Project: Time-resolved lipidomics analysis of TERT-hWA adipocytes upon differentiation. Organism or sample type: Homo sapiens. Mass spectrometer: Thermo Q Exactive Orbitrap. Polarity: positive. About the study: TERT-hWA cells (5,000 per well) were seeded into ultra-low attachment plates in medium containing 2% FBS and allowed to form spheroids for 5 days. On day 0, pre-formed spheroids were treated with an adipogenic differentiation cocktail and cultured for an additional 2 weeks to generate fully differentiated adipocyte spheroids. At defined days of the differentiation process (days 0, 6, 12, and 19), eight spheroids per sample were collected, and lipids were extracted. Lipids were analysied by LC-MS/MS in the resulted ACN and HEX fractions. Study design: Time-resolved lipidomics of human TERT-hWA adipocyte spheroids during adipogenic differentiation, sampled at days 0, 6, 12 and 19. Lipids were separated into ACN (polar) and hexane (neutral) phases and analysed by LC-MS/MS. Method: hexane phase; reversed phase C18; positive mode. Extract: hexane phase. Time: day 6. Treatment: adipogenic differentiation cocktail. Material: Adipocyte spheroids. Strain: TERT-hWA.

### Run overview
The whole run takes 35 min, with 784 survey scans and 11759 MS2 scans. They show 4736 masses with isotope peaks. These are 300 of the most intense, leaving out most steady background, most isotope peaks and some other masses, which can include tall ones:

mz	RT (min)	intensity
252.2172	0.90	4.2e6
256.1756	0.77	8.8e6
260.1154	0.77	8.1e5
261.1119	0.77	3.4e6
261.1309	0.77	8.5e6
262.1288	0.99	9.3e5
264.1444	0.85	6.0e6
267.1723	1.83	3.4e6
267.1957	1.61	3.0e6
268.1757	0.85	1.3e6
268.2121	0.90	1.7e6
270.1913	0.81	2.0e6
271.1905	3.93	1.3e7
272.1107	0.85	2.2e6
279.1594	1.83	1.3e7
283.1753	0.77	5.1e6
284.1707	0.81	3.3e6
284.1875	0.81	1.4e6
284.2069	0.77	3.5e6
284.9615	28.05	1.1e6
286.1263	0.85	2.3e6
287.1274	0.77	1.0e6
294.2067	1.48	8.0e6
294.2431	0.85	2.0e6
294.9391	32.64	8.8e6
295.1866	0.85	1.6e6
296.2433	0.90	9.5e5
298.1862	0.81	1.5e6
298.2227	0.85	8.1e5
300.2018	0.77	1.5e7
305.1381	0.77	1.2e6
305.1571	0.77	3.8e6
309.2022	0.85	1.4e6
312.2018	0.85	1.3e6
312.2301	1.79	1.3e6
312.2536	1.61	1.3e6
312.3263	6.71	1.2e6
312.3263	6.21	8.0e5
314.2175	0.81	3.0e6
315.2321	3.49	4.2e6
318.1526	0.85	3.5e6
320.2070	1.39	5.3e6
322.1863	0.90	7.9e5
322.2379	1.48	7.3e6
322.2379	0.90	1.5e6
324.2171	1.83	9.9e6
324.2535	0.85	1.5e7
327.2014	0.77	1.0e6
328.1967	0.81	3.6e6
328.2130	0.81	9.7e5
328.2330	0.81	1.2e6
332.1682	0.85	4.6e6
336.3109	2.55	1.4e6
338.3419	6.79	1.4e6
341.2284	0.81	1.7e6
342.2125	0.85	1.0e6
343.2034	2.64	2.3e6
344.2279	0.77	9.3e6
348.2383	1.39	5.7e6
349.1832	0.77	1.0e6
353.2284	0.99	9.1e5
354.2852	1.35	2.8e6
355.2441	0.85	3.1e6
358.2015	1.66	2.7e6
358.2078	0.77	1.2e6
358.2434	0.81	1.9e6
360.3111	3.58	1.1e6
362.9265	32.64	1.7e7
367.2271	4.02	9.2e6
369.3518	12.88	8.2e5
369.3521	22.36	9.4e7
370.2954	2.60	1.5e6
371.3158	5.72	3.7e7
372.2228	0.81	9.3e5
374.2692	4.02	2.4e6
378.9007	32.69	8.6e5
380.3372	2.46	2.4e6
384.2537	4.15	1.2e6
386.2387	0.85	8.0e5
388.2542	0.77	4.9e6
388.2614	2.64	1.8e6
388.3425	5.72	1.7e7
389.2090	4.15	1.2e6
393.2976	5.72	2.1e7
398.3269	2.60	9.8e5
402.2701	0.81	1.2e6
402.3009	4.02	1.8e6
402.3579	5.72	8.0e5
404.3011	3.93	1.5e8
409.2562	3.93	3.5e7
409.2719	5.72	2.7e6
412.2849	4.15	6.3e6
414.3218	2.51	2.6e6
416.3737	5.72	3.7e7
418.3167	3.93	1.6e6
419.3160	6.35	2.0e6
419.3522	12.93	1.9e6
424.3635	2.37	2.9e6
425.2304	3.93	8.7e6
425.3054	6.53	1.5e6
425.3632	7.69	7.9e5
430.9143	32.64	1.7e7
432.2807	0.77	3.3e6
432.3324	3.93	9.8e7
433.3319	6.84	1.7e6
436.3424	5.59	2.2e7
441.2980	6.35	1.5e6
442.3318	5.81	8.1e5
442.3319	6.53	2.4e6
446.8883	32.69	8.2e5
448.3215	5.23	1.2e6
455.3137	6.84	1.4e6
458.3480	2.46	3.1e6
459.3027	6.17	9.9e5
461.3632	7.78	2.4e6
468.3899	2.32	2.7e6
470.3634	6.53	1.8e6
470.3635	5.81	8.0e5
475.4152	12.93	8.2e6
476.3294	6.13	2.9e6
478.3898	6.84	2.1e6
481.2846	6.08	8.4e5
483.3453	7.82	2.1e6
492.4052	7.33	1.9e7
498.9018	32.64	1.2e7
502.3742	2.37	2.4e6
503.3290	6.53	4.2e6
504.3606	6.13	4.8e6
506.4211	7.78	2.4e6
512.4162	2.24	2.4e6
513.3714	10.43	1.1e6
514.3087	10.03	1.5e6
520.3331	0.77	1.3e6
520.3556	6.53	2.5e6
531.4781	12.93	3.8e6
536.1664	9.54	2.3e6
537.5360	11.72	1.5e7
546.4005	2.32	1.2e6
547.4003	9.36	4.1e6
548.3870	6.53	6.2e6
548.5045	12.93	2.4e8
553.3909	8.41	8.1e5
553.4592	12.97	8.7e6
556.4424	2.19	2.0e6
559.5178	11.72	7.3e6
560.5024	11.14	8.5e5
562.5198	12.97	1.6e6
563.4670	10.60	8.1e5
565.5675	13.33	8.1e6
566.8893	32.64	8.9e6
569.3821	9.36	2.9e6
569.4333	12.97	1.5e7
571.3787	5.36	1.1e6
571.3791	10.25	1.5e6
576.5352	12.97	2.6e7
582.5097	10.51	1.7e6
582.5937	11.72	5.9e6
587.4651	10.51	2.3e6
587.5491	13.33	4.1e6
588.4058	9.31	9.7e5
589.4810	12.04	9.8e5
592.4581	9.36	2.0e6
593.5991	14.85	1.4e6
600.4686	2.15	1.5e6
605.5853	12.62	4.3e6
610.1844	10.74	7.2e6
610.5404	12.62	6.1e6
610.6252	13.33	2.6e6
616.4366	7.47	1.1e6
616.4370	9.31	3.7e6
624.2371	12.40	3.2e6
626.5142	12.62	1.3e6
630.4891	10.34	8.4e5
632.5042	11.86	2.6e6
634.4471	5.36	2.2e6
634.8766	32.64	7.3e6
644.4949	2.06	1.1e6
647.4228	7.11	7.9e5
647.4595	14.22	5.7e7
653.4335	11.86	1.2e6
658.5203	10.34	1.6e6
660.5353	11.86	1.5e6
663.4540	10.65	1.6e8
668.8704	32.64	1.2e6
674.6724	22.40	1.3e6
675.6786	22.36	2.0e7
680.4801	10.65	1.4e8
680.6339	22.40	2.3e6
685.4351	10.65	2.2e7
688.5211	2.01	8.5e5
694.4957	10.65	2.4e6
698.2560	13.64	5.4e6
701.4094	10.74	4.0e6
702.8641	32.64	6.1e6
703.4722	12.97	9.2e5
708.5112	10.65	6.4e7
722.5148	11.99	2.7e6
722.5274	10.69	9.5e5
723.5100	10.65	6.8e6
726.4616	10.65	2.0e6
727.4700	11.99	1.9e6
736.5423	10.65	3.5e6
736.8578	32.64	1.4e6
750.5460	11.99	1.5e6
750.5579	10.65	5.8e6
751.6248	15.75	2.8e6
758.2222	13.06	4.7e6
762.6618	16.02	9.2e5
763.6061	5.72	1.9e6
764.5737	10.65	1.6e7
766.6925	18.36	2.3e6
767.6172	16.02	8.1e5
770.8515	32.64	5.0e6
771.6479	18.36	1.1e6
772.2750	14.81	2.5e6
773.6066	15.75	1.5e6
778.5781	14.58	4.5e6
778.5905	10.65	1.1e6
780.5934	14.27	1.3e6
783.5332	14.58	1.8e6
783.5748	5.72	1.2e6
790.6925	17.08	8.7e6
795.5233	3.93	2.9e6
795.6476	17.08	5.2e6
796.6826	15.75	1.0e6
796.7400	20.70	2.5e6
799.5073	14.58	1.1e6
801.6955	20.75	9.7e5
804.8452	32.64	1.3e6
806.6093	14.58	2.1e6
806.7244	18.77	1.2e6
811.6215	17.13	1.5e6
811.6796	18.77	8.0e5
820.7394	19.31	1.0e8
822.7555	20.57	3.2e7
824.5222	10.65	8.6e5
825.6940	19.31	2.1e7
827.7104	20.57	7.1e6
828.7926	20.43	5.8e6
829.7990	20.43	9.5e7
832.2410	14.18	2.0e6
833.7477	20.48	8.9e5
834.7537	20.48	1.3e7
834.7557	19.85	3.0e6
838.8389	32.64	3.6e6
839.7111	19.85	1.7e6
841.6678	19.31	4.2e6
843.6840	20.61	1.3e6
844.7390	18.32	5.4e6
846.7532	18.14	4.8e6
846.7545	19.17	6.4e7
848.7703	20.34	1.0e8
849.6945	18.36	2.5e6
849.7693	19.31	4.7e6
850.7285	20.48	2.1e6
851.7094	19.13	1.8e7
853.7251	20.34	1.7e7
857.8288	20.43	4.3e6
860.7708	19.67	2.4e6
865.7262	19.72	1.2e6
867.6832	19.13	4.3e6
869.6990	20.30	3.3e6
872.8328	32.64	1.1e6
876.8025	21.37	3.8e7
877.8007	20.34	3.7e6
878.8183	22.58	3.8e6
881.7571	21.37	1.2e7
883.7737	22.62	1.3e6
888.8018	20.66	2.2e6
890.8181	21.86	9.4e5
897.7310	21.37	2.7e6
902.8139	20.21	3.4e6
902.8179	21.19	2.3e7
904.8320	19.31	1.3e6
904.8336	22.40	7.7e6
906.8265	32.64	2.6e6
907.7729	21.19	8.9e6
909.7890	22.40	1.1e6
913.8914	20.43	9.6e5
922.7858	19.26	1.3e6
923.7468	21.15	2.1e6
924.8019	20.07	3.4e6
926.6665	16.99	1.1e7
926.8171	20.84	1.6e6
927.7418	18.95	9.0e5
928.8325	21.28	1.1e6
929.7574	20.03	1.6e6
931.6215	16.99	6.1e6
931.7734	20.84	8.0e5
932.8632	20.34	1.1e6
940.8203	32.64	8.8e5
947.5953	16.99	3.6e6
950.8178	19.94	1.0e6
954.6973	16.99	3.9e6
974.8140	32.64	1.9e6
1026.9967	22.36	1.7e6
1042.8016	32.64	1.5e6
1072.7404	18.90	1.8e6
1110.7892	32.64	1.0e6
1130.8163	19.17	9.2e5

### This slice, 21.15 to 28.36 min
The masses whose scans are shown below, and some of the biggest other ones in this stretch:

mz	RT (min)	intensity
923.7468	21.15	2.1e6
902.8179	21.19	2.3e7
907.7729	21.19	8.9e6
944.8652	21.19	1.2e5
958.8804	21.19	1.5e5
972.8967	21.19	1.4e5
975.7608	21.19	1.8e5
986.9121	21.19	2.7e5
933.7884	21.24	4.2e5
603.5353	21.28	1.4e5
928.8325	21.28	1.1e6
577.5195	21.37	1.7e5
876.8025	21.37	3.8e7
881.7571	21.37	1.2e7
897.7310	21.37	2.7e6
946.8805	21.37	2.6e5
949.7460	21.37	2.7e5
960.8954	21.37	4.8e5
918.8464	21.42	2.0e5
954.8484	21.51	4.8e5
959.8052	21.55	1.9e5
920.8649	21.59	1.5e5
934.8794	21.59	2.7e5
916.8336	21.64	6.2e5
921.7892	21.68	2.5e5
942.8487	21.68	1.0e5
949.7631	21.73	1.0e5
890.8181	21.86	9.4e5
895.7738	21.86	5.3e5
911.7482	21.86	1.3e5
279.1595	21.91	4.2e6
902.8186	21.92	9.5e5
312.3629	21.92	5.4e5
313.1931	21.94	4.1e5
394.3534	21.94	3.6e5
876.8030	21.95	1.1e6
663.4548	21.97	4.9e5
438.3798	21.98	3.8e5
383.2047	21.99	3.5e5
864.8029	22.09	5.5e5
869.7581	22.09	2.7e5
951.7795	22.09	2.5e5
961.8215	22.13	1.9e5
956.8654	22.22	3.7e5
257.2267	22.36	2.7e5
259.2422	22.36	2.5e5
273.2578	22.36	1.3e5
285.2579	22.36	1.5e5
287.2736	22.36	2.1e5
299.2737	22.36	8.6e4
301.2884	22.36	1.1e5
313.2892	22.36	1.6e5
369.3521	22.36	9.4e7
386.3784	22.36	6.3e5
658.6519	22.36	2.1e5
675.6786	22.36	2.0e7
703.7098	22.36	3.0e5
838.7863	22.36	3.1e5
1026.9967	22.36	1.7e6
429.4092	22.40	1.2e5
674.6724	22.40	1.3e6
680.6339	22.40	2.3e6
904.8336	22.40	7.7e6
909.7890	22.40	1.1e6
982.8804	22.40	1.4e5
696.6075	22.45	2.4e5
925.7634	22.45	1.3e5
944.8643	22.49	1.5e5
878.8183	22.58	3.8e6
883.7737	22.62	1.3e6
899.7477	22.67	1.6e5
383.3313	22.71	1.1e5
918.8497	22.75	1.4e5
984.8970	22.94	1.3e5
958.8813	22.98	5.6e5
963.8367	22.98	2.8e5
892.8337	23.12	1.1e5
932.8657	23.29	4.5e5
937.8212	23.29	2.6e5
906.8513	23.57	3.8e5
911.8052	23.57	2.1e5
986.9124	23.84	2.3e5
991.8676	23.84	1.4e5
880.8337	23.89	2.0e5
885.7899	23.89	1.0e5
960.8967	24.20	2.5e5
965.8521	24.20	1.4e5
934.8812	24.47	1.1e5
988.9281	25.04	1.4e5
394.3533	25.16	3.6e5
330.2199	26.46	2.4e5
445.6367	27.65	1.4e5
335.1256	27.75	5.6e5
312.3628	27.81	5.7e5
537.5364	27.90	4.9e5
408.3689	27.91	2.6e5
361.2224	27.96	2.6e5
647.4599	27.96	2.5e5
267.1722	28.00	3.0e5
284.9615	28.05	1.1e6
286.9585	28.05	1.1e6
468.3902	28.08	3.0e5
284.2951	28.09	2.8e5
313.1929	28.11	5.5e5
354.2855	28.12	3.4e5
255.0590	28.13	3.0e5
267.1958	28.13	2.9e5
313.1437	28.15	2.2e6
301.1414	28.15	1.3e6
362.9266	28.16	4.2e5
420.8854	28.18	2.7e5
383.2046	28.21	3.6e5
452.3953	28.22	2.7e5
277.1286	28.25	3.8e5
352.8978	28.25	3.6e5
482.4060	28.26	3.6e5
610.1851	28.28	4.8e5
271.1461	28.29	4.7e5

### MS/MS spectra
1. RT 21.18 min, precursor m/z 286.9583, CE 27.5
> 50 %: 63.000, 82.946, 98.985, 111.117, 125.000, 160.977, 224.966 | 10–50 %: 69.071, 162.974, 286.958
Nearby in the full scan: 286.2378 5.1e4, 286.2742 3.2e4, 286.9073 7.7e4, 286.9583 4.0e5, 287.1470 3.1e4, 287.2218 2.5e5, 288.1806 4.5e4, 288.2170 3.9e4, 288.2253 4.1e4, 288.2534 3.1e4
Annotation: Best structure, with high confidence: Tris(2-chloroethyl) phosphate, O=P(OCCCl)(OCCCl)OCCCl (C6H12Cl3O4P, [M+H]+). The selected precursor is its M+2 isotope peak. Estimated probability 0.92. The spectrum may be mixed.

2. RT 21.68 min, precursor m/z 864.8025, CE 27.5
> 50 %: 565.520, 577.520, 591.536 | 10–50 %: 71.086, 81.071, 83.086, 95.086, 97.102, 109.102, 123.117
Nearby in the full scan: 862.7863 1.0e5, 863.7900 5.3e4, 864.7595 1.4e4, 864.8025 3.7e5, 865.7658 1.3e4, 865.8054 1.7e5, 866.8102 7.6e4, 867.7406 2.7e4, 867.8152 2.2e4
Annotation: [M+NH4]+ of TG 51:1, C54H102O6 (rule-based lipid annotation).

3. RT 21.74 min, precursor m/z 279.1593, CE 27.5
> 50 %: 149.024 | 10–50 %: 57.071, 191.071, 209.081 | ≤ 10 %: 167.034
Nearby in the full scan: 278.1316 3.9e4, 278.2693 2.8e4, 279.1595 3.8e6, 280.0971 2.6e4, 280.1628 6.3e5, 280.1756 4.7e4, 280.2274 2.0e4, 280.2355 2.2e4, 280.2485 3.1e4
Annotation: Assigned ions: 149.024 C8H5O3+, 57.071 C4H9+. Ion C16H23O4+, likely [M+H]+ of C16H22O4; structure open. Estimated probability 0.96. Likely class: Benzene and substituted derivatives.
Candidates for C16H22O4 [M+H]+, with the chance of each: 2-O-pentan-2-yl 1-O-propyl benzene-1,2-dicarboxylate, CCCOC(=O)c1ccccc1C(=O)OC(C)CCC: 0.06; Dibutyl phthalate, CCCCOC(=O)c1ccccc1C(=O)OCCCC: 0.04; Diisobutyl phthalate, CC(C)COC(=O)c1ccccc1C(=O)OCC(C)C: 0.03; not listed: 0.87

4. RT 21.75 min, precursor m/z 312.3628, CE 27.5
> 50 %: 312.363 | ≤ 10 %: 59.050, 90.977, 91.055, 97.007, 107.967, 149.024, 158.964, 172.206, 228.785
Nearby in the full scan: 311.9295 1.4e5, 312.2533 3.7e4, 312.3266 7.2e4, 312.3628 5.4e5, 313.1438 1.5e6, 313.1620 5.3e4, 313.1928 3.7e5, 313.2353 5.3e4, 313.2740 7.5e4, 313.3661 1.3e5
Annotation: Ion formula probably C21H46N+. The call may need more than this one scan.

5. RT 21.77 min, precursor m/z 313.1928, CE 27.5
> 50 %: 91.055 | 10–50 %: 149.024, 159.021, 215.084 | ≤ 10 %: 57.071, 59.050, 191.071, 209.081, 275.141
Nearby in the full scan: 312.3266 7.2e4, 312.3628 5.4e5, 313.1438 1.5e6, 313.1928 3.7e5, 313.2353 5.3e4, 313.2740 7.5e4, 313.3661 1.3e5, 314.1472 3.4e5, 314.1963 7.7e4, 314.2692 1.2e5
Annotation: Fragments with one fitting formula: 91.055 C7H7+. Ranked ion formulas (unconfirmed): C17H30O3P+, score 0.25. The spectrum may be mixed.

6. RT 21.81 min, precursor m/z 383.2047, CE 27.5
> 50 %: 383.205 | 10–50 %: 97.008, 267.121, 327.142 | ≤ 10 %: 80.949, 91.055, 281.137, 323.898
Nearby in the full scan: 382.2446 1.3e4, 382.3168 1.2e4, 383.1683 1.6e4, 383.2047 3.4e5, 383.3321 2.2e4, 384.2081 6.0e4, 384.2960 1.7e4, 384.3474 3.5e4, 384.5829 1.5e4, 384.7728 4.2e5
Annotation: Precursor loses C4H8 to 327.142. Ion formula C18H32NaO7+; adduct and structure open. Estimated probability 1.00. Likely class: Carboxylic acids and derivatives.

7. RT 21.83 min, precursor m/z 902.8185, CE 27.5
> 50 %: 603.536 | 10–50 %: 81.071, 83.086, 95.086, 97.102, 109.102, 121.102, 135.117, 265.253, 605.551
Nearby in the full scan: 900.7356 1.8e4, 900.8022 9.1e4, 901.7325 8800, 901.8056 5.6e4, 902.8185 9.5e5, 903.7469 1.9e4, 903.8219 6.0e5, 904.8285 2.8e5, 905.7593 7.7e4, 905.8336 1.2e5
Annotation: Fragments: 603.536 C39H71O4+, 95.086 C7H11+. [M+NH4]+ of TG 54:3, C57H104O6 (rule-based lipid annotation).

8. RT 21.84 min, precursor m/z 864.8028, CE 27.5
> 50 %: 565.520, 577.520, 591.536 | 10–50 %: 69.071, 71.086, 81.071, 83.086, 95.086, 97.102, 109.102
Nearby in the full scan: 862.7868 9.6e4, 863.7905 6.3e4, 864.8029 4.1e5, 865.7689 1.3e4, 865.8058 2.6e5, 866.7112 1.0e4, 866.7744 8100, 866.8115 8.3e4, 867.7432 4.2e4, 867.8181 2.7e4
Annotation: Lipid: TG 51:1 (C54H102O6, [M+NH4]+).

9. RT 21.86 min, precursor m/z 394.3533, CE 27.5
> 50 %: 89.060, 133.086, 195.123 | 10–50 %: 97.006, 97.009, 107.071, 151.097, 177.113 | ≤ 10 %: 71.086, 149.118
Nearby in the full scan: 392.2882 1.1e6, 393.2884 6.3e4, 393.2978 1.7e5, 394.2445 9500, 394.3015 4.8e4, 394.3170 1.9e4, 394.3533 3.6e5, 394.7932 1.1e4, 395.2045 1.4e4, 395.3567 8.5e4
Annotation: Assigned ions: 195.123 C8H19O5+, 107.071 C4H11O3+. Ion C21H48NO5+, likely [M+NH4]+ of C21H44O5; structure open. Estimated probability 0.95. Likely class: Organooxygen compounds.
Candidates for C21H44O5 [M+NH4]+, with the chance of each: 2-[2-[2-(2-tridecoxyethoxy)ethoxy]ethoxy]ethanol, CCCCCCCCCCCCCOCCOCCOCCOCCO: 0.13; 2-[2-[2-(2-tridecan-7-yloxyethoxy)ethoxy]ethoxy]ethanol, CCCCCCC(CCCCCC)OCCOCCOCCOCCO: 0.06; CCCCCCCCCCCC(C)OCCOCCOCCOCCO (in silico): 0.04; not listed: 0.77

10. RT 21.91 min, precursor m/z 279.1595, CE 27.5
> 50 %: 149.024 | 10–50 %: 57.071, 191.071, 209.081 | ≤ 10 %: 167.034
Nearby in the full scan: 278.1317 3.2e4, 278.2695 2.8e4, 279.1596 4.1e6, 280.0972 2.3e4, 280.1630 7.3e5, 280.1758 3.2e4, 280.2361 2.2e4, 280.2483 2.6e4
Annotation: Ion C16H23O4+, likely [M+H]+ of C16H22O4; structure open. Estimated probability 0.96. Likely class: Benzene and substituted derivatives.
Candidates for C16H22O4 [M+H]+, with the chance of each: 2-O-pentan-2-yl 1-O-propyl benzene-1,2-dicarboxylate, CCCOC(=O)c1ccccc1C(=O)OC(C)CCC: 0.06; Dibutyl phthalate, CCCCOC(=O)c1ccccc1C(=O)OCCCC: 0.04; Diisobutyl phthalate, CC(C)COC(=O)c1ccccc1C(=O)OCC(C)C: 0.03; not listed: 0.87

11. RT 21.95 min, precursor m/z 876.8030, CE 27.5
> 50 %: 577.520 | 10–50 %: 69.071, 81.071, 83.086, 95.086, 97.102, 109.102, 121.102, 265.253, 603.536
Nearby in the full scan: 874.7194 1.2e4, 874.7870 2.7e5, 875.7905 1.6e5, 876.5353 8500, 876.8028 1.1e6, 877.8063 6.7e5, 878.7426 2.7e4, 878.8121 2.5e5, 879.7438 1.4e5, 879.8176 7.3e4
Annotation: triacylglycerol; TG 52:2; C55H102O6; [M+NH4]+.

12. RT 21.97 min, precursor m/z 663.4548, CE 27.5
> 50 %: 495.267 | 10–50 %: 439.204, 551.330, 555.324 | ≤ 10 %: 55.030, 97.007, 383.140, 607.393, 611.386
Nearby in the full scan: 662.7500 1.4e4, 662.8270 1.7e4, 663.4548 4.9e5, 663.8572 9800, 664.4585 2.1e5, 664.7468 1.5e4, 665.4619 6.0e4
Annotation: Assigned ions: 551.330 C34H48O4P+, 495.267 C30H40O4P+. Level 2: Tris(2,4-di-tert-butylphenyl)phosphate | C42H63O4P | [M+H]+ | CC(C)(C)c1ccc(OP(=O)(Oc2ccc(C(C)(C)C)cc2C(C)(C)C)Oc2ccc(C(C)(C)C)cc2C(C)(C)C)c(C(C)(C)C)c1. Compound class: Organic phosphoric acids and derivatives.

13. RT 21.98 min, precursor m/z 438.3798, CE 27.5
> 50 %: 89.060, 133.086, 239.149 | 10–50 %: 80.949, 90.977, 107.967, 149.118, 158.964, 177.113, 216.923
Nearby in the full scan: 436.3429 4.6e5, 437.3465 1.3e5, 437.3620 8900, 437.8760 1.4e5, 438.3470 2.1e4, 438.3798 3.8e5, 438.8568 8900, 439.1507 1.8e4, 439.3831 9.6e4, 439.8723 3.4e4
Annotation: Fragments: 239.149 C10H23O6+, 149.118 C7H17O3+. Ion C23H52NO6+, likely [M+NH4]+ of C23H48O6; structure open. Estimated probability 0.90. Likely class: Organooxygen compounds.

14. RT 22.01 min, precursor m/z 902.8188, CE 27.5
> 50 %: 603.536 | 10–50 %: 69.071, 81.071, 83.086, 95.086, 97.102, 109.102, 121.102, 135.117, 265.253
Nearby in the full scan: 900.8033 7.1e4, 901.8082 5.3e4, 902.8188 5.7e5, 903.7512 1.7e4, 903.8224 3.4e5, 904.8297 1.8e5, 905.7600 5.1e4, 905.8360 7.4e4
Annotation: Peaks explained: 603.536 C39H71O4+, 95.086 C7H11+, 81.071 C6H9+. Lipid: TG 54:3 (C57H104O6, [M+NH4]+).

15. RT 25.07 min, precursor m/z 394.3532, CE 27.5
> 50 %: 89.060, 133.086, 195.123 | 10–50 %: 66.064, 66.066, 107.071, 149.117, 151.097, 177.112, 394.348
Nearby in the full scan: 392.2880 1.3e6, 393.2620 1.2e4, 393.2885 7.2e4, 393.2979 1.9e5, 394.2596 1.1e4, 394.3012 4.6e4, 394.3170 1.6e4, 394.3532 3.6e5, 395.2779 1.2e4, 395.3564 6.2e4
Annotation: Assigned product ions: 195.123 C8H19O5+, 151.097 C6H15O4+, 149.117 C7H17O3+, 107.071 C4H11O3+. Ion C21H48NO5+, likely [M+NH4]+ of C21H44O5; structure open. Estimated probability 0.88. Likely class: Organooxygen compounds.
Candidates for C21H44O5 [M+NH4]+, with the chance of each: 2-[2-[2-(2-tridecoxyethoxy)ethoxy]ethoxy]ethanol, CCCCCCCCCCCCCOCCOCCOCCOCCO: 0.23; CCCCCCCCCCCC(C)OCCOCCOCCOCCO (in silico): 0.04; not listed: 0.73

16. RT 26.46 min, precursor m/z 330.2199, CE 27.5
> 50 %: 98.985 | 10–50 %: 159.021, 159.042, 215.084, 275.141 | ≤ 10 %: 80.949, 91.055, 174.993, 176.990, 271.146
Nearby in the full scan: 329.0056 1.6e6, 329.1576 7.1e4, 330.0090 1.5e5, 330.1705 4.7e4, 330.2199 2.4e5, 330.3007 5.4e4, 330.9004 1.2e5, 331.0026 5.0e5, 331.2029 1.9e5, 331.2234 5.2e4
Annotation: Fragments with one fitting formula: 91.055 C7H7+. The spectrum may be mixed.

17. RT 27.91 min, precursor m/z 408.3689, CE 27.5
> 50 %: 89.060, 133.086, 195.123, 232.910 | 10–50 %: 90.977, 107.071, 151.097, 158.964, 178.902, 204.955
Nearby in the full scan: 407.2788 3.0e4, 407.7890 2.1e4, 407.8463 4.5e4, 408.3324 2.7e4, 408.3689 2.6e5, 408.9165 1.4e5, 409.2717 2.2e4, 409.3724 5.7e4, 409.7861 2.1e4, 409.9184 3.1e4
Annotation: Ion formula probably C22H50NO5+. Estimated probability 0.60.
Candidates for C22H46O5 [M+NH4]+, with the chance of each: 2-[2-[2-(2-tetradecoxyethoxy)ethoxy]ethoxy]ethanol, CCCCCCCCCCCCCCOCCOCCOCCOCCO: 0.43; not listed: 0.57

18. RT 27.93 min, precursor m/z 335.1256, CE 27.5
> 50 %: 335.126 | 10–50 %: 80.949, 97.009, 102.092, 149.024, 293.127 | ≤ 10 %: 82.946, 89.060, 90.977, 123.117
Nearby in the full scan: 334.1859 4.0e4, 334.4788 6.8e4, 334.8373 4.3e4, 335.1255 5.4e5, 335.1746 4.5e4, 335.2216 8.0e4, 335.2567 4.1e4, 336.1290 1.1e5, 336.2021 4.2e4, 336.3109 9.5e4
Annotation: Ion formula C19H20NaO4+; adduct and structure open. Another ion of the same compound would help confirm this.

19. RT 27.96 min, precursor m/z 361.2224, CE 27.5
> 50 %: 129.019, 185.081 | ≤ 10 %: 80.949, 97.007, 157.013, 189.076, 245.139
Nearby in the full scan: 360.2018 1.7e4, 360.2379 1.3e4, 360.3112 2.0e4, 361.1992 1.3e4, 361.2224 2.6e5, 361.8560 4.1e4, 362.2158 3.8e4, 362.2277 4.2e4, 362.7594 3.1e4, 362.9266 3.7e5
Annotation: Likely Tributyl citrate, CCCCOC(=O)CC(O)(CC(=O)OCCCC)C(=O)OCCCC (C18H32O7, [M+H]+). Estimated probability 0.82. Likely class: Carboxylic acids and derivatives.
Candidates for C18H32O7 [M+H]+, with the chance of each: Tributyl citrate, CCCCOC(=O)CC(O)(CC(=O)OCCCC)C(=O)OCCCC: 0.82; tris(2-methylpropyl) 2-hydroxypropane-1,2,3-tricarboxylate, CC(C)COC(=O)CC(O)(CC(=O)OCC(C)C)C(=O)OCC(C)C: 0.05; not listed: 0.13

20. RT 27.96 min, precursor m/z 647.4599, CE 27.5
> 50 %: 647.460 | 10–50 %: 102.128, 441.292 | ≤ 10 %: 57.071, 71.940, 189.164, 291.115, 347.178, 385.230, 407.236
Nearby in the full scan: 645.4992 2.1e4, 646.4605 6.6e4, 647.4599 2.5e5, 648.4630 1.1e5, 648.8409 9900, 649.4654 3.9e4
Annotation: Assigned product ions: 347.178 C20H28O3P+, 291.115 C16H20O3P+, 57.071 C4H9+. Tentatively Irgafos 168, CC(C)(C)c1ccc(OP(Oc2ccc(C(C)(C)C)cc2C(C)(C)C)Oc2ccc(C(C)(C)C)cc2C(C)(C)C)c(C(C)(C)C)c1 or a related isomer (C42H63O3P, [M+H]+). Estimated probability 0.53. Likely class: Benzene and substituted derivatives.
Candidates for C42H63O3P [M+H]+, with the chance of each: Irgafos 168, CC(C)(C)c1ccc(OP(Oc2ccc(C(C)(C)C)cc2C(C)(C)C)Oc2ccc(C(C)(C)C)cc2C(C)(C)C)c(C(C)(C)C)c1: 0.43; tris(3,5-ditert-butylphenyl) phosphite, CC(C)(C)c1cc(OP(Oc2cc(C(C)(C)C)cc(C(C)(C)C)c2)Oc2cc(C(C)(C)C)cc(C(C)(C)C)c2)cc(C(C)(C)C)c1: 0.04; not listed: 0.53

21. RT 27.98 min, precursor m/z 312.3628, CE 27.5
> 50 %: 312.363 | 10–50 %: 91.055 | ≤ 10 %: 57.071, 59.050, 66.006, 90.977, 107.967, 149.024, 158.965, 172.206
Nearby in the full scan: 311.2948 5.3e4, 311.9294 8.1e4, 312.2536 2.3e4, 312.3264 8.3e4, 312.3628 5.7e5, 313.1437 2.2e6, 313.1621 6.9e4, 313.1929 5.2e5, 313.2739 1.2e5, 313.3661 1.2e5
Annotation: Ion formula probably C21H46N+. The call may need more than this one scan.

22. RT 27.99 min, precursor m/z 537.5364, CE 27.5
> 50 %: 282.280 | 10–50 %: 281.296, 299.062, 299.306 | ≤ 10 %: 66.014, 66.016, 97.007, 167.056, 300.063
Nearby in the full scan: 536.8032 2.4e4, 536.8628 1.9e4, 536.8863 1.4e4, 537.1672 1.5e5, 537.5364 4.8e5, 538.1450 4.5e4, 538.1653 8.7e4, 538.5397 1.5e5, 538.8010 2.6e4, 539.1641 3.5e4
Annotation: Ion C34H69N2O2+, likely [M+H]+ of C34H68N2O2; structure open. The call may need more than this one scan. Estimated probability 0.70.
Candidates for C34H68N2O2 [M+H]+, with the chance of each: N-[2-(hexadecanoylamino)ethyl]hexadecanamide, CCCCCCCCCCCCCCCC(=O)NCCNC(=O)CCCCCCCCCCCCCCC: 0.48; not listed: 0.52

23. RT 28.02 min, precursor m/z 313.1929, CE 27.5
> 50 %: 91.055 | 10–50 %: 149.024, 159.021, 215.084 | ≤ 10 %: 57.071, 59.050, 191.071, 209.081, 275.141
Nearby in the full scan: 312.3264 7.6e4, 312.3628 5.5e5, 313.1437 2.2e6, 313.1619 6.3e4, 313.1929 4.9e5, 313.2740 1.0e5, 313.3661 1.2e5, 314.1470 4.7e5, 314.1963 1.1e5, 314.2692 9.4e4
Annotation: Fragments with one fitting formula: 91.055 C7H7+. Ranked ion formulas (unconfirmed): C17H30O3P+, score 0.26. The spectrum may be mixed.

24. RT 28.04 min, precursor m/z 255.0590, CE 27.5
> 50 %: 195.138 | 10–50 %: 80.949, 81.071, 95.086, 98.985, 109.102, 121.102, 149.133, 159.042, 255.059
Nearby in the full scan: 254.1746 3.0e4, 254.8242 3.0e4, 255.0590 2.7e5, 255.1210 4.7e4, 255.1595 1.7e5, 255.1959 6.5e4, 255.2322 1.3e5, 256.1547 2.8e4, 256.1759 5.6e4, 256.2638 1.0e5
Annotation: Unassigned. The spectrum may be mixed.

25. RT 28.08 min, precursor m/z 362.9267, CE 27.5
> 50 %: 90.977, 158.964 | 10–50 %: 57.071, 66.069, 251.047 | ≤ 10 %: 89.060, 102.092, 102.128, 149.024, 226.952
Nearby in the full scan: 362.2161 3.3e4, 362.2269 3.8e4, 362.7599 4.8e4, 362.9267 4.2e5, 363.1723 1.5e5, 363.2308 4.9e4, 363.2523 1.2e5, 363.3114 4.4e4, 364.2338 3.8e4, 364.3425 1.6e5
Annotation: Likely salt cluster ion. Estimated probability 0.94. The spectrum may be mixed.

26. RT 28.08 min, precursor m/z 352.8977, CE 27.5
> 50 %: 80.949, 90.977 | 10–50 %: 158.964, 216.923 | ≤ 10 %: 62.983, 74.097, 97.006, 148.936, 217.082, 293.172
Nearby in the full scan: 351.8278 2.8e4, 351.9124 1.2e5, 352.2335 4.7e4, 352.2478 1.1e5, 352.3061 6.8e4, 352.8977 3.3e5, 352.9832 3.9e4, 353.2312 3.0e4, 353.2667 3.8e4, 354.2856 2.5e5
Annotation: Likely inorganic or metal-containing ion. Estimated probability 0.80.

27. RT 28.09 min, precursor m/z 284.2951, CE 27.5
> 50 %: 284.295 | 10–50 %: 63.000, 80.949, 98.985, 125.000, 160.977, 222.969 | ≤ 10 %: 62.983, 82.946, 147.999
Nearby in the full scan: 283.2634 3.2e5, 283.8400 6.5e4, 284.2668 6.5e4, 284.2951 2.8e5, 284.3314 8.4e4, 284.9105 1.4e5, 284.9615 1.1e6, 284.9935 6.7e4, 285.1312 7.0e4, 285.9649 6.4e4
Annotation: Ion formula probably C18H38NO+. Possibly formed in the source. The spectrum may be mixed.

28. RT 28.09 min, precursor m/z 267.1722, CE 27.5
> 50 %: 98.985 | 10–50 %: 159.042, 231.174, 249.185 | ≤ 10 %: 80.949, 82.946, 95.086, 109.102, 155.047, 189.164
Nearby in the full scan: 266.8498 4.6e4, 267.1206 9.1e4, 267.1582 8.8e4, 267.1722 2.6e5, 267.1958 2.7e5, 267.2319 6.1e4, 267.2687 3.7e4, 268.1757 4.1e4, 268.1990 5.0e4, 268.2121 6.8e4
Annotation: Ion formula probably C12H28O4P+. Estimated probability 0.54. The spectrum may be mixed.
Candidates for C12H27O4P [M+H]+, with the chance of each: Tributyl phosphate, CCCCOP(=O)(OCCCC)OCCCC: 0.36; Triisobutyl phosphate, CC(C)COP(=O)(OCC(C)C)OCC(C)C: 0.04; not listed: 0.60

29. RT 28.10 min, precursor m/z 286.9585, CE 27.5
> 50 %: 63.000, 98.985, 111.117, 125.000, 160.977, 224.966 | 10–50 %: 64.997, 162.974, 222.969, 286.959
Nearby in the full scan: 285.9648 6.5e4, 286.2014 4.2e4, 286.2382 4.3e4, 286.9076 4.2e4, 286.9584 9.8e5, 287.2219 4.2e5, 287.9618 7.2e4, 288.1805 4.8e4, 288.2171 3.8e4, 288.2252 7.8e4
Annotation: Ion formula C6H13Cl3O4P+; adduct and structure open. The selected precursor is its M+2 isotope peak.

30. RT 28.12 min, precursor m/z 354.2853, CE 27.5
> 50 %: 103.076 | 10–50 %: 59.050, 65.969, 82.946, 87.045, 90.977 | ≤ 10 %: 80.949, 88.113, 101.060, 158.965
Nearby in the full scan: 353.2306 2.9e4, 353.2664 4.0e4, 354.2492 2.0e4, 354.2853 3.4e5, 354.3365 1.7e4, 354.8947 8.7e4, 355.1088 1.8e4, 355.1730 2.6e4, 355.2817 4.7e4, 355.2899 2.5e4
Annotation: Peaks explained: 103.076 C5H11O2+, 59.050 C3H7O+. [M+NH4]+ of C17H36O6; best candidate, uncertain: CCCCOCCOCCOCOCCOCCOCCCC. Estimated probability 0.60.
Candidates for C17H36O6 [M+NH4]+, with the chance of each: CCCCOCCOCCOCOCCOCCOCCCC: 0.60; not listed: 0.40

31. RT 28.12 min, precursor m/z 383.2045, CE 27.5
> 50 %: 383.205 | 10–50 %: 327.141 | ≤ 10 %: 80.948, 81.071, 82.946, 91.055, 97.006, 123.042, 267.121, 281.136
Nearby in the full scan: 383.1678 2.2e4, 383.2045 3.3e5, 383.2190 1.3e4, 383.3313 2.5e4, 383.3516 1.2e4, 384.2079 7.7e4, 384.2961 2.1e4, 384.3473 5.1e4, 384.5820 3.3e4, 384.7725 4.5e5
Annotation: Ion formula C18H32NaO7+; adduct and structure open.

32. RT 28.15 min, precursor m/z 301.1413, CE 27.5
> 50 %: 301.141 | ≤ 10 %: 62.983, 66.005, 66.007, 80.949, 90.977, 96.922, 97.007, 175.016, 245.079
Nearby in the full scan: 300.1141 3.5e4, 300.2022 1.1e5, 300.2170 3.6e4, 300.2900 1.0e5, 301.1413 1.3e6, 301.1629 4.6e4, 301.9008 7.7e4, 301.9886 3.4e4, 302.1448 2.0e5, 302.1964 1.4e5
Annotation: Precursor loses C4H8 to 245.079. Ion formula probably C16H22NaO4+. This scan alone may not settle the call.

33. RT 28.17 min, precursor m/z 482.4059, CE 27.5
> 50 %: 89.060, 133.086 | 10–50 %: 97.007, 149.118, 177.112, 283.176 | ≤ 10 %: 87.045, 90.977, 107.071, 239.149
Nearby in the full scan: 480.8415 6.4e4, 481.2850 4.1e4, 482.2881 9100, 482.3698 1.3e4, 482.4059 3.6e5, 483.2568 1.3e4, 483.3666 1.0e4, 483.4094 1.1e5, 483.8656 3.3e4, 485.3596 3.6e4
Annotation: Peaks explained: 283.176 C12H27O7+, 239.149 C10H23O6+, 149.118 C7H17O3+, 107.071 C4H11O3+. Ion C25H56NO7+, likely [M+NH4]+ of C25H52O7; structure open. Estimated probability 0.90. Likely class: Organooxygen compounds.
Candidates for C25H52O7 [M+NH4]+, with the chance of each: CCCCCCCCCCCCCOCCOCCOCCOCCOCCOCCO: 0.27; CCCCCCCCCCCC(C)OCCOCCOCCOCCOCCOCCO (in silico): 0.08; not listed: 0.65

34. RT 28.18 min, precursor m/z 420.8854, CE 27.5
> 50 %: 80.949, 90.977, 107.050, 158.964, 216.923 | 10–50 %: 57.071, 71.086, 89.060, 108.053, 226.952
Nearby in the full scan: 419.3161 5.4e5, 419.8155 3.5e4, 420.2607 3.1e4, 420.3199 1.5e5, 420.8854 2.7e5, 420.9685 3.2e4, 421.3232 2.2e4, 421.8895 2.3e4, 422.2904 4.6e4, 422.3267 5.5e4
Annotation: Likely inorganic or metal-containing ion. Estimated probability 0.80.

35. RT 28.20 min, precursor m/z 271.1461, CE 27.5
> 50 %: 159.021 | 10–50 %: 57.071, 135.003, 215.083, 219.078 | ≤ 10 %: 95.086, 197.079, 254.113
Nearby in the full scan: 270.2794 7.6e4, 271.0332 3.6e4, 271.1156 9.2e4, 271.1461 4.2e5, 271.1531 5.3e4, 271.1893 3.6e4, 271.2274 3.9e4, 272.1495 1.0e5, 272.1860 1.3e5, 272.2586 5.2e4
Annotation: Precursor loses C4H8 to 215.083. Ion C14H24O3P+, likely [M+H]+ of C14H23O3P; structure open. Estimated probability 0.81. Likely class: Benzene and substituted derivatives. This scan alone may not settle the call.
Candidates for C14H23O3P [M+H]+, with the chance of each: (2,4-ditert-butylphenyl) dihydrogen phosphite, CC(C)(C)c1ccc(OP(O)O)c(C(C)(C)C)c1: 0.29; not listed: 0.71

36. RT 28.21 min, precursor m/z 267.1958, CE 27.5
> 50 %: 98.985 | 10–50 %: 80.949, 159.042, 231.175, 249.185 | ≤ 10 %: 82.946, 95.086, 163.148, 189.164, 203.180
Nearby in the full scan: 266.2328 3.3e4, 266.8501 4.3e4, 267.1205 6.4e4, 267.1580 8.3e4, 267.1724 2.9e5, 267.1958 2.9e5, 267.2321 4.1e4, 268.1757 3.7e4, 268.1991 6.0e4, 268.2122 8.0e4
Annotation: Ion C16H27O3+, likely [M+H]+ of C16H26O3; structure open. Some main peaks are unassigned, so the spectrum may be mixed. The spectrum may be mixed.

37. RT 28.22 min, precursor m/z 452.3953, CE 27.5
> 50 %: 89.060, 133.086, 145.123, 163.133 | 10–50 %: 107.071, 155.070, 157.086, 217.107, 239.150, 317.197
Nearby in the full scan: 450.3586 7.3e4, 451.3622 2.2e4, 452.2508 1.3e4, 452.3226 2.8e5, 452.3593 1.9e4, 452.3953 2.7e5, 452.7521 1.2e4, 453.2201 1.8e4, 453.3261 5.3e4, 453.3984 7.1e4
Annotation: Ion C24H54NO6+, likely [M+NH4]+ of C24H50O6; structure open. Estimated probability 0.79. The spectrum may be mixed.
Candidates for C24H50O6 [M+NH4]+, with the chance of each: CCCCCCCCCCCCCCOCCOCCOCCOCCOCCO: 0.15; CCCCCCCCCCOCCOCCOCCOCCOCCOCCCC: 0.09; not listed: 0.76

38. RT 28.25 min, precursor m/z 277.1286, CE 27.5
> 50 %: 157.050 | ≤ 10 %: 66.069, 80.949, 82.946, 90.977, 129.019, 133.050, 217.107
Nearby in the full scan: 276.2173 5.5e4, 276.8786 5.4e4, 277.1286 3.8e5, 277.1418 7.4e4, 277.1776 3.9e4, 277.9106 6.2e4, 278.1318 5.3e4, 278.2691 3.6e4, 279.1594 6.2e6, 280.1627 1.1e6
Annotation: Fragment formulas: 217.107 C10H17O5+, 157.050 C7H9O4+, 133.050 C5H9O4+, 129.019 C5H5O4+. Likely Triethyl citrate, CCOC(=O)CC(O)(CC(=O)OCC)C(=O)OCC (C12H20O7, [M+H]+). Estimated probability 0.88. Likely class: Carboxylic acids and derivatives.
Candidates for C12H20O7 [M+H]+, with the chance of each: Triethyl citrate, CCOC(=O)CC(O)(CC(=O)OCC)C(=O)OCC: 0.88; not listed: 0.12

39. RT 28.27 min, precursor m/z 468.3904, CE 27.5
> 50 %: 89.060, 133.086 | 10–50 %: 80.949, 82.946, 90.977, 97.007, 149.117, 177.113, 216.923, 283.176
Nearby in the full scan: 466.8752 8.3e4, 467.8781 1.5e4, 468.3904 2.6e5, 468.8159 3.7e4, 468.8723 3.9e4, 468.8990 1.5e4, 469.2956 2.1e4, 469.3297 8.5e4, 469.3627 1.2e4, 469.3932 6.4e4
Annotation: Ion C24H54NO7+, likely [M+NH4]+ of C24H50O7; structure open. Estimated probability 0.81. Likely class: Organooxygen compounds.
Candidates for C24H50O7 [M+NH4]+, with the chance of each: Hexaethylene glycol monododecyl ether, CCCCCCCCCCCCOCCOCCOCCOCCOCCOCCO: 0.29; not listed: 0.71

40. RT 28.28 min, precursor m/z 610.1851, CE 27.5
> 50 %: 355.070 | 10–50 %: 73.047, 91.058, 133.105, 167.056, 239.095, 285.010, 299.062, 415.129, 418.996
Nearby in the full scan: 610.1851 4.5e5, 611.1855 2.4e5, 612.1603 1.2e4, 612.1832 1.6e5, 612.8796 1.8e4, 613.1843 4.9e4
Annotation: Likely siloxane background ion. Estimated probability 0.95.

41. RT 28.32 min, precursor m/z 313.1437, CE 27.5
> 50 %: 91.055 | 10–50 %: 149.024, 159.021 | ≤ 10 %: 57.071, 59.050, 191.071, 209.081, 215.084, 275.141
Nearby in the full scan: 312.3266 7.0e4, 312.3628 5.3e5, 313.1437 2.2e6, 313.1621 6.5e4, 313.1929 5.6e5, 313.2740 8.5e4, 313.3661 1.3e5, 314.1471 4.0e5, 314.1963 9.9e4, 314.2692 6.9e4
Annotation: Fragments: 149.024 C8H5O3+, 91.055 C7H7+. Likely Benzyl butyl phthalate, CCCCOC(=O)c1ccccc1C(=O)OCc1ccccc1 or a close isomer (C19H20O4, [M+H]+). Estimated probability 0.83. Likely class: Benzene and substituted derivatives.

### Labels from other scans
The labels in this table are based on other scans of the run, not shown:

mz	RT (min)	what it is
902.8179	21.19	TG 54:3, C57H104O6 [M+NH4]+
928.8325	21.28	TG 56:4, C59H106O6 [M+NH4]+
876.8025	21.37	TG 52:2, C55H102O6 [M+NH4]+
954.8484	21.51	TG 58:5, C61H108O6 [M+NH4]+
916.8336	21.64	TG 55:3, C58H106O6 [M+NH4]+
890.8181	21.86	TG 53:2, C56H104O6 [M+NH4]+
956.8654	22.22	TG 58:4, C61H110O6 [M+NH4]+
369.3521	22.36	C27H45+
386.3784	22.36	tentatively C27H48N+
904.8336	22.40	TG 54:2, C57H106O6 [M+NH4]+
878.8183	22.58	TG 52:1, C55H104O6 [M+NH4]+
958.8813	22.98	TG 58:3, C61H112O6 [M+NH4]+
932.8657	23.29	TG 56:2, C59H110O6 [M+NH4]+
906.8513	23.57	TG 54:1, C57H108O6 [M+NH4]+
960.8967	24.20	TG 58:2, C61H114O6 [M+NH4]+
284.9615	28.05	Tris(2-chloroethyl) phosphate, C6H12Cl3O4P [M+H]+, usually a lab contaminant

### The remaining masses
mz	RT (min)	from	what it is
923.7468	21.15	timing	probably [M+K]+ of the molecule that gives 902.8179 (TG 54:3)
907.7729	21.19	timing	probably [M+Na]+ of the molecule that gives 902.8179 (TG 54:3)
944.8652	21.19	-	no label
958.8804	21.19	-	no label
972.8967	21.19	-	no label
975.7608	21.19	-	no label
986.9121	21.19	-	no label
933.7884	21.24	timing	probably [M+Na]+ of the molecule that gives 928.8325 (TG 56:4)
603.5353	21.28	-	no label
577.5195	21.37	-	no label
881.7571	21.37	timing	probably [M+Na]+ of the molecule that gives 876.8025 (TG 52:2)
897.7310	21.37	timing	probably [M+K]+ of the molecule that gives 876.8025 (TG 52:2)
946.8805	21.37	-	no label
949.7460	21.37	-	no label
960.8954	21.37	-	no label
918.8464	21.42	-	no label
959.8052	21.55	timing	probably [M+Na]+ of the molecule that gives 954.8484 (TG 58:5)
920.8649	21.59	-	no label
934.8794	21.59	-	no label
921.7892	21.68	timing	probably [M+Na]+ of the molecule that gives 916.8336 (TG 55:3)
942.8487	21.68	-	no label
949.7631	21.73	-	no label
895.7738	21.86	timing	probably [M+Na]+ of the molecule that gives 890.8181 (TG 53:2)
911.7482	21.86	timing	probably [M+K]+ of the molecule that gives 890.8181 (TG 53:2)
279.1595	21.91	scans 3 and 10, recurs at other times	probably C16H22O4 [M+H]+ (perhaps background, or a peak's tail)
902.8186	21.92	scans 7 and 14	TG 54:3, C57H104O6 [M+NH4]+
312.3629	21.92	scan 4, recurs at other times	tentatively C21H46N+ (perhaps background, or a peak's tail)
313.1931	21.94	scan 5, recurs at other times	no label (perhaps background, or a peak's tail)
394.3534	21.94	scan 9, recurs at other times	probably C21H44O5 [M+NH4]+ (perhaps background, or a peak's tail)
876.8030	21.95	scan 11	TG 52:2, C55H102O6 [M+NH4]+
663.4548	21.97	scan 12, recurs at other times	putatively Tris(2,4-di-tert-butylphenyl)phosphate, C42H63O4P [M+H]+, usually a lab contaminant (perhaps background, or a peak's tail)
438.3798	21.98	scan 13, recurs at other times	probably C23H48O6 [M+NH4]+ (perhaps background, or a peak's tail)
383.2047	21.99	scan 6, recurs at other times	C18H32NaO7+ (perhaps background, or a peak's tail)
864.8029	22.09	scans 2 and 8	TG 51:1, C54H102O6 [M+NH4]+
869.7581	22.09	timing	probably [M+Na]+ of the molecule that gives 864.8029 (TG 51:1)
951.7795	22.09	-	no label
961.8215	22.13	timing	probably [M+Na]+ of the molecule that gives 956.8654 (TG 58:4)
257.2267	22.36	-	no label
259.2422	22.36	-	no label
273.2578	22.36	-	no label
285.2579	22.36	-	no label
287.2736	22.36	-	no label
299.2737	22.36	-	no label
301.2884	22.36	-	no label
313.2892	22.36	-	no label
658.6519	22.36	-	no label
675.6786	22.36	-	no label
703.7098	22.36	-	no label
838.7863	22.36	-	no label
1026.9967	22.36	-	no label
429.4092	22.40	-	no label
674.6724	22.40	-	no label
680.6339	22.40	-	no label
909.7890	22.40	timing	probably [M+Na]+ of the molecule that gives 904.8336 (TG 54:2)
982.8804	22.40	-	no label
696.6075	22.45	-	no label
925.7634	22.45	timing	probably [M+K]+ of the molecule that gives 904.8336 (TG 54:2)
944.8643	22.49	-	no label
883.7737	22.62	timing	probably [M+Na]+ of the molecule that gives 878.8183 (TG 52:1)
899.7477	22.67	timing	probably [M+K]+ of the molecule that gives 878.8183 (TG 52:1)
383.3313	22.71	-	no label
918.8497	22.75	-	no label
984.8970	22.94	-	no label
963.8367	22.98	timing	probably [M+Na]+ of the molecule that gives 958.8813 (TG 58:3)
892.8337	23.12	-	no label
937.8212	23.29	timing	probably [M+Na]+ of the molecule that gives 932.8657 (TG 56:2)
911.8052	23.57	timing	probably [M+Na]+ of the molecule that gives 906.8513 (TG 54:1)
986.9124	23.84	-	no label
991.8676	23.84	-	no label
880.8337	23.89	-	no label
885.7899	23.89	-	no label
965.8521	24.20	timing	probably [M+Na]+ of the molecule that gives 960.8967 (TG 58:2)
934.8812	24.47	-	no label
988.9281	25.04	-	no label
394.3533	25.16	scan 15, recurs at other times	probably C21H44O5 [M+NH4]+ (perhaps background, or a peak's tail)
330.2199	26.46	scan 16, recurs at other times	no label (perhaps background, or a peak's tail)
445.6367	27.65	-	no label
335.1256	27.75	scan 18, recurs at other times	probably C19H20NaO4+ (perhaps background, or a peak's tail)
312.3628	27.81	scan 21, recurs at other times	tentatively C21H46N+ (perhaps background, or a peak's tail)
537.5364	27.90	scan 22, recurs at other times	probably C34H68N2O2 [M+H]+ (perhaps background, or a peak's tail)
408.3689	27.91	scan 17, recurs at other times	tentatively C22H50NO5+ (perhaps background, or a peak's tail)
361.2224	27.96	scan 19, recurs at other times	likely Tributyl citrate, C18H32O7 [M+H]+, usually a lab contaminant (perhaps background, or a peak's tail)
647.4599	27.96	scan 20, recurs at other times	tentatively Irgafos 168 or an isomer, C42H63O3P [M+H]+, usually a lab contaminant (perhaps background, or a peak's tail)
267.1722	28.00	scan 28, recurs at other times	tentatively C12H28O4P+ (the spectrum may be mixed) (perhaps background, or a peak's tail)
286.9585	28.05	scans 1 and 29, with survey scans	probably an isotope peak of 284.9615
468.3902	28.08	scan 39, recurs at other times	probably C24H50O7 [M+NH4]+ (perhaps background, or a peak's tail)
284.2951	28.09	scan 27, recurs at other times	tentatively C18H38NO+ (the spectrum may be mixed) (perhaps background, or a peak's tail)
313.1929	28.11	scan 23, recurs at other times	no label (perhaps background, or a peak's tail)
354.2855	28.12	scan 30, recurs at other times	tentatively CCCCOCCOCCOCOCCOCCOCCCC, C17H36O6 [M+NH4]+, usually a lab contaminant (perhaps background, or a peak's tail)
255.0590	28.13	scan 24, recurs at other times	no label (perhaps background, or a peak's tail)
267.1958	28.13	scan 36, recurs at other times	probably C16H26O3 [M+H]+ (the spectrum may be mixed) (perhaps background, or a peak's tail)
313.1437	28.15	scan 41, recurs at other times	likely Benzyl butyl phthalate or an isomer, C19H20O4 [M+H]+, usually a lab contaminant (perhaps background, or a peak's tail)
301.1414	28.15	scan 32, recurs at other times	tentatively C16H22NaO4+ (perhaps background, or a peak's tail)
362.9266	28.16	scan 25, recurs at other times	probably a salt cluster ion (perhaps background, or a peak's tail)
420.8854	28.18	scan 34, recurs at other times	probably an inorganic or metal-containing ion (perhaps background, or a peak's tail)
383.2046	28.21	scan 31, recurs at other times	probably C18H32NaO7+ (perhaps background, or a peak's tail)
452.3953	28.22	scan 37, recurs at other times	probably C24H50O6 [M+NH4]+ (the spectrum may be mixed) (perhaps background, or a peak's tail)
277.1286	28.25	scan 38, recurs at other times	likely Triethyl citrate, C12H20O7 [M+H]+, usually a lab contaminant (perhaps background, or a peak's tail)
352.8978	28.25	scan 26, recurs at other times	probably an inorganic or metal-containing ion (perhaps background, or a peak's tail)
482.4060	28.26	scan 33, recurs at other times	probably C25H52O7 [M+NH4]+ (perhaps background, or a peak's tail)
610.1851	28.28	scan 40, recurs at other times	probably a siloxane background ion (perhaps background, or a peak's tail)
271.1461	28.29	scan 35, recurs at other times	probably C14H23O3P [M+H]+ (perhaps background, or a peak's tail)

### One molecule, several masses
- At 21.19 min, 3 masses probably come from one molecule, TG 54:3 (C57H104O6): 902.8179 [M+NH4]+, 907.7729 [M+Na]+ and 923.7468 [M+K]+.
- At 21.28 min, 2 masses probably come from one molecule, TG 56:4 (C59H106O6): 928.8325 [M+NH4]+ and 933.7884 [M+Na]+.
- At 21.37 min, 3 masses probably come from one molecule, TG 52:2 (C55H102O6): 876.8025 [M+NH4]+, 881.7571 [M+Na]+ and 897.7310 [M+K]+.
- At 21.51 min, 2 masses probably come from one molecule, TG 58:5 (C61H108O6): 954.8484 [M+NH4]+ and 959.8052 [M+Na]+.
- At 21.64 min, 2 masses probably come from one molecule, TG 55:3 (C58H106O6): 916.8336 [M+NH4]+ and 921.7892 [M+Na]+.
- At 21.86 min, 3 masses probably come from one molecule, TG 53:2 (C56H104O6): 890.8181 [M+NH4]+, 895.7738 [M+Na]+ and 911.7482 [M+K]+.
- At 22.09 min, 2 masses probably come from one molecule, TG 51:1 (C54H102O6): 864.8029 [M+NH4]+ and 869.7581 [M+Na]+.
- At 22.22 min, 2 masses probably come from one molecule, TG 58:4 (C61H110O6): 956.8654 [M+NH4]+ and 961.8215 [M+Na]+.
- At 22.40 min, 3 masses probably come from one molecule, TG 54:2 (C57H106O6): 904.8336 [M+NH4]+, 909.7890 [M+Na]+ and 925.7634 [M+K]+.
- At 22.58 min, 3 masses probably come from one molecule, TG 52:1 (C55H104O6): 878.8183 [M+NH4]+, 883.7737 [M+Na]+ and 899.7477 [M+K]+.
- At 22.98 min, 2 masses probably come from one molecule, TG 58:3 (C61H112O6): 958.8813 [M+NH4]+ and 963.8367 [M+Na]+.
- At 23.29 min, 2 masses probably come from one molecule, TG 56:2 (C59H110O6): 932.8657 [M+NH4]+ and 937.8212 [M+Na]+.
- At 23.57 min, 2 masses probably come from one molecule, TG 54:1 (C57H108O6): 906.8513 [M+NH4]+ and 911.8052 [M+Na]+.
- At 24.20 min, 2 masses probably come from one molecule, TG 58:2 (C61H114O6): 960.8967 [M+NH4]+ and 965.8521 [M+Na]+.